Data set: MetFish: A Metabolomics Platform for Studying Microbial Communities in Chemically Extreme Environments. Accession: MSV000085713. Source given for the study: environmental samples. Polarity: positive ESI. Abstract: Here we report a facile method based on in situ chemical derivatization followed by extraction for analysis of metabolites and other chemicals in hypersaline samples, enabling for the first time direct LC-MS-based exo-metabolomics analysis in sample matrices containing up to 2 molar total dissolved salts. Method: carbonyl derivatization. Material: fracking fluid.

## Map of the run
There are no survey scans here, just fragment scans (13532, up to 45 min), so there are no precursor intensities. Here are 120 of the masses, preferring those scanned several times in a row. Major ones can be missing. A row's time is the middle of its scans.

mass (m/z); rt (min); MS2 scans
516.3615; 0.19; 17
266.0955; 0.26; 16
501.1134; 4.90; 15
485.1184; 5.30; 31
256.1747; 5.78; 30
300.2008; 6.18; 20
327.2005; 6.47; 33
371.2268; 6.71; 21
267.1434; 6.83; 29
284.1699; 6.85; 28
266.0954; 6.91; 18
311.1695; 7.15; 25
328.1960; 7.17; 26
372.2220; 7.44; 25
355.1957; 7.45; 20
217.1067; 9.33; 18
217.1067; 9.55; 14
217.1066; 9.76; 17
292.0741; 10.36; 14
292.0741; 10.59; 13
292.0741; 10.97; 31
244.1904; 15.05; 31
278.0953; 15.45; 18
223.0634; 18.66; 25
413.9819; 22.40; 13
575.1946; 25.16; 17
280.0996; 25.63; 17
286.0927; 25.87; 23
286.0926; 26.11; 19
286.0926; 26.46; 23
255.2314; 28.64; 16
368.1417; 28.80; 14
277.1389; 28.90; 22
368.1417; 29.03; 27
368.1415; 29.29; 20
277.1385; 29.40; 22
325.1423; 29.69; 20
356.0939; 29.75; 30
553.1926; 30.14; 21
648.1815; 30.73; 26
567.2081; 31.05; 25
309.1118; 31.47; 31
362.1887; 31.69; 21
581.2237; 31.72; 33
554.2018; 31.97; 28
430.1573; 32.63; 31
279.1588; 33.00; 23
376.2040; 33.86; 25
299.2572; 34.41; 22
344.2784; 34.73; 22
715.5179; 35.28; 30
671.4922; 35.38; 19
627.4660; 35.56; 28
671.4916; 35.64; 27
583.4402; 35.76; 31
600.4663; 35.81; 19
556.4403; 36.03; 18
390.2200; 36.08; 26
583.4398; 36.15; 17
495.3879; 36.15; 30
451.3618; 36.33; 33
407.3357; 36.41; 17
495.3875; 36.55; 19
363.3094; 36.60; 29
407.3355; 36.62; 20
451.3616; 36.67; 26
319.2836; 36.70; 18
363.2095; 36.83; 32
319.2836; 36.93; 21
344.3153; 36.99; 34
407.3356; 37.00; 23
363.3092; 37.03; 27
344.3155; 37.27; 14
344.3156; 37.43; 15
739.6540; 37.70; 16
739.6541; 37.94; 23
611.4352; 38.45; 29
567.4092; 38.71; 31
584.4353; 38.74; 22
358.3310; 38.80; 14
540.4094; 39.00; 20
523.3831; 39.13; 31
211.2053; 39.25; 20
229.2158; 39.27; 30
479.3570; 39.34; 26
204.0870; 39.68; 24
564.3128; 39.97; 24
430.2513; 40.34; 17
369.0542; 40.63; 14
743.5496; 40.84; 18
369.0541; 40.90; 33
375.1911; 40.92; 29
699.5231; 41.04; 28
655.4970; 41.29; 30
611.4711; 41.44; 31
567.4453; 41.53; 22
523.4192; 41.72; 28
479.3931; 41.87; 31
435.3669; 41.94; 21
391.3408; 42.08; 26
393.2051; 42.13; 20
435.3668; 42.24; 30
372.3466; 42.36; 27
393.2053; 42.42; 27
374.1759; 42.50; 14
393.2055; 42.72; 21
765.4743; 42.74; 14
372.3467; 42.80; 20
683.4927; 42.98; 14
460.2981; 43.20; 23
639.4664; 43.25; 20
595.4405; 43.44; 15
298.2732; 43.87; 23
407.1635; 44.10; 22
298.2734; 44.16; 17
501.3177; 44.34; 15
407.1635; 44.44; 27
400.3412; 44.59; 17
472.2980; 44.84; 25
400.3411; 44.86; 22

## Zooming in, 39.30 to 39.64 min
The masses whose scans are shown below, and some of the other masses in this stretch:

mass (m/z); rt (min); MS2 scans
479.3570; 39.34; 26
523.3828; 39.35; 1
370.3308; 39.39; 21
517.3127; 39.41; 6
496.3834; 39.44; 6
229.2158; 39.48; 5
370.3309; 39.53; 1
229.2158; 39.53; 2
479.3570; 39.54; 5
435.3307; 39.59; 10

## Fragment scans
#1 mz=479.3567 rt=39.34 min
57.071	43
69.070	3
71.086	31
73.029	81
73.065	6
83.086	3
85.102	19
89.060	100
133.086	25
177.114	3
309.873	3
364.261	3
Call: C25H51O8+; most likely C25H50O8 as [M+H]+. No structure assigned.

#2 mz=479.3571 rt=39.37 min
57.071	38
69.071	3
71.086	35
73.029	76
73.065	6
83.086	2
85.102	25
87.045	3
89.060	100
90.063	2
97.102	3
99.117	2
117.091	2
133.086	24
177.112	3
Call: The ion is C25H51O8+.

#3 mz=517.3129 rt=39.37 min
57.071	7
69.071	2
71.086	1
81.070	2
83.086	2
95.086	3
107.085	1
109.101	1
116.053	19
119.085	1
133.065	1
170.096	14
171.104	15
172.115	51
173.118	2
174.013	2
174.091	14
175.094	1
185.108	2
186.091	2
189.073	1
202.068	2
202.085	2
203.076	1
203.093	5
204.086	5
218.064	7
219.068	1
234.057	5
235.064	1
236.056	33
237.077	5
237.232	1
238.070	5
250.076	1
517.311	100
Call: Elutes with scan 1, and the two masses fit one molecule, C25H50O8, as [M+H]+ there and [M+K]+ here. Without that clue: Low-mass fragments fit 95.086 C7H11+, 57.071 C4H9+.

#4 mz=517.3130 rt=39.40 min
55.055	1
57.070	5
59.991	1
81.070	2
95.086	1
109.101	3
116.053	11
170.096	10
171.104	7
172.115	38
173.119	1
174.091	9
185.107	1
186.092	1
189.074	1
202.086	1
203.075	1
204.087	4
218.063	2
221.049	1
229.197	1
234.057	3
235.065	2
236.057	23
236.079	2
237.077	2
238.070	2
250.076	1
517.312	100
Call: Appears at about the same time as scan 1, and the two masses fit one molecule, C25H50O8, as [M+H]+ there and [M+K]+ here. Going by this scan only: Low-mass fragments fit 109.101 C8H13+, 57.070 C4H9+.

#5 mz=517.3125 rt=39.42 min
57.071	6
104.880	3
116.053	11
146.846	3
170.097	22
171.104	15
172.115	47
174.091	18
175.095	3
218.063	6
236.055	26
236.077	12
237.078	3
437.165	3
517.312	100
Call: Appears at about the same time as scan 1, and together they fit one molecule, C25H50O8, as [M+H]+ there and [M+K]+ here. Going by this scan only: Low-mass fragments fit 170.097 C12H12N+, 57.071 C4H9+.

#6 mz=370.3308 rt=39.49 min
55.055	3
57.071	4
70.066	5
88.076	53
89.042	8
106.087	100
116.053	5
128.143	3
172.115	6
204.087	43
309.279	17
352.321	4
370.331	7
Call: A weak lead: FA 18:1 amide of diethanolamine, C22H43NO3, [M+H]+.

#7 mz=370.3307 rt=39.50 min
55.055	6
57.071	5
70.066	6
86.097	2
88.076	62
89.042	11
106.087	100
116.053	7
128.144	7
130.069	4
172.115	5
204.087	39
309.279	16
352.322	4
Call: A weak lead: FA 18:1 amide of diethanolamine, C22H43NO3, [M+H]+.

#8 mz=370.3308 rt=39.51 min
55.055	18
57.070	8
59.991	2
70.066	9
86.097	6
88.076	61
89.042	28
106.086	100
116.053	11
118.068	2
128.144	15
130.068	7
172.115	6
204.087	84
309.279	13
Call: A weak lead: FA 18:1 amide of diethanolamine, C22H43NO3, [M+H]+.

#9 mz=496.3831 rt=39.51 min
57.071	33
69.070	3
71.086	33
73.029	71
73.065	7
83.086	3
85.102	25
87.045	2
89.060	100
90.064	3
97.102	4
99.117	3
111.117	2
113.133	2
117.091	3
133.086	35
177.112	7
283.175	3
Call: C25H54NO8+; most likely C25H50O8 as [M+NH4]+. No structure assigned.
Chance of each structure for C25H50O8 [M+NH4]+: CCCCCCCCCCCCOCCOCCOCCOCCOCCOCCOC=O (in silico) (0.18); not listed (0.82)

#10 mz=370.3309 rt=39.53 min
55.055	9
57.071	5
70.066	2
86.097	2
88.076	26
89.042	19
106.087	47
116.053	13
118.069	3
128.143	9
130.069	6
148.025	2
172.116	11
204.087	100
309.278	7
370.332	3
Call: The ion is C22H44NO3+. Some main peaks are unassigned, so the spectrum may be mixed.

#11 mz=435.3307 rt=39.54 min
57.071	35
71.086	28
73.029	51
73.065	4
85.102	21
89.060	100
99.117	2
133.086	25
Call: C23H47O7+; most likely C23H46O7 as [M+H]+. No structure assigned.
Chance of each structure: CCCCCCCCCOCCOCCOCCOCCOCCOCCOCCO as [M+H-H2O]+ (0.19); CCCCCCCCCCOCCOCCOCCOCCOCCC(=O)OCC as [M+H]+ (0.06); CCCCCCCCCC=COCCOCCOCCOCCOCCOCCO as [M+H]+ (0.04); not listed (0.71)

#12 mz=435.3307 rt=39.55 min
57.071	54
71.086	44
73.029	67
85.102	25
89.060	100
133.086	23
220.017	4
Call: C23H47O7+; most likely C23H46O7 as [M+H]+. No structure assigned.
Chance of each structure: CCCCCCCCCOCCOCCOCCOCCOCCOCCOCCO as [M+H-H2O]+ (0.19); CCCCCCCCCCOCCOCCOCCOCCOCCC(=O)OCC as [M+H]+ (0.06); CCCCCCCCCC=COCCOCCOCCOCCOCCOCCO as [M+H]+ (0.04); not listed (0.71)

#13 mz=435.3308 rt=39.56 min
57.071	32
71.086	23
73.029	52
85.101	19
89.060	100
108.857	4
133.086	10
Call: C23H47O7+; most likely C23H46O7 as [M+H]+. No structure assigned.
Chance of each structure: CCCCCCCCCOCCOCCOCCOCCOCCOCCOCCO as [M+H-H2O]+ (0.19); CCCCCCCCCCOCCOCCOCCOCCOCCC(=O)OCC as [M+H]+ (0.06); CCCCCCCCCC=COCCOCCOCCOCCOCCOCCO as [M+H]+ (0.04); not listed (0.71)

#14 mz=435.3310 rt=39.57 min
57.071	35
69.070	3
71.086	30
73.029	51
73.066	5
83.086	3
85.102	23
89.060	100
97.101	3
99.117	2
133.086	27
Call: C23H47O7+; most likely C23H46O7 as [M+H]+. No structure assigned.
Chance of each structure: CCCCCCCCCOCCOCCOCCOCCOCCOCCOCCO as [M+H-H2O]+ (0.19); CCCCCCCCCCOCCOCCOCCOCCOCCC(=O)OCC as [M+H]+ (0.06); CCCCCCCCCC=COCCOCCOCCOCCOCCOCCO as [M+H]+ (0.04); not listed (0.71)

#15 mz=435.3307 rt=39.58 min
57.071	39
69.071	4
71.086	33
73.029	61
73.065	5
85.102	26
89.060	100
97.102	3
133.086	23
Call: C23H47O7+; most likely C23H46O7 as [M+H]+. No structure assigned.
Chance of each structure: CCCCCCCCCOCCOCCOCCOCCOCCOCCOCCO as [M+H-H2O]+ (0.19); CCCCCCCCCCOCCOCCOCCOCCOCCC(=O)OCC as [M+H]+ (0.06); CCCCCCCCCC=COCCOCCOCCOCCOCCOCCO as [M+H]+ (0.04); not listed (0.71)

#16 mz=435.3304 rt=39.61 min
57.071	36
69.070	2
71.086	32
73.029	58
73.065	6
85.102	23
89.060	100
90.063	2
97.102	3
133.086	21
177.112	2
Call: C23H47O7+; most likely C23H46O7 as [M+H]+. No structure assigned.
Chance of each structure: CCCCCCCCCOCCOCCOCCOCCOCCOCCOCCO as [M+H-H2O]+ (0.19); CCCCCCCCCCOCCOCCOCCOCCOCCC(=O)OCC as [M+H]+ (0.06); CCCCCCCCCC=COCCOCCOCCOCCOCCOCCO as [M+H]+ (0.04); not listed (0.71)

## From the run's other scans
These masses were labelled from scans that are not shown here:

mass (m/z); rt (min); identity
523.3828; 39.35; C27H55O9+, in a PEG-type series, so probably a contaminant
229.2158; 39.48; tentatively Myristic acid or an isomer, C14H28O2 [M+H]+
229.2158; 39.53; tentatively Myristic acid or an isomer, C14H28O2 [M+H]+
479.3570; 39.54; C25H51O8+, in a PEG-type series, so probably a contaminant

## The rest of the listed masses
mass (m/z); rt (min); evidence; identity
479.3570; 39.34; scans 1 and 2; probably C25H50O8 [M+H]+, in a PEG-type series, so probably a contaminant
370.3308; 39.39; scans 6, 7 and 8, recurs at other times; tentatively FA 18:1 amide of diethanolamine, C22H43NO3 [M+H]+, usually a lab contaminant (perhaps background, or a peak's tail)
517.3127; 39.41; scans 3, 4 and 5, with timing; probably [M+K]+ of the molecule that gives 479.3570 (C25H50O8), in a PEG-type series, so probably a contaminant
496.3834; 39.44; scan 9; probably C25H50O8 [M+NH4]+, in a PEG-type series, so probably a contaminant
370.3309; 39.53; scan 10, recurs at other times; probably C22H44NO3+ (the spectrum may be mixed) (perhaps background, or a peak's tail)
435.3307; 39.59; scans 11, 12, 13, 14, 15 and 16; probably C23H46O7 [M+H]+, in a PEG-type series, so probably a contaminant

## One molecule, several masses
- At 39.34 min, 2 masses probably come from one molecule, C25H50O8, in a PEG-type series, so probably a contaminant: 479.3570 [M+H]+ and 517.3127 [M+K]+.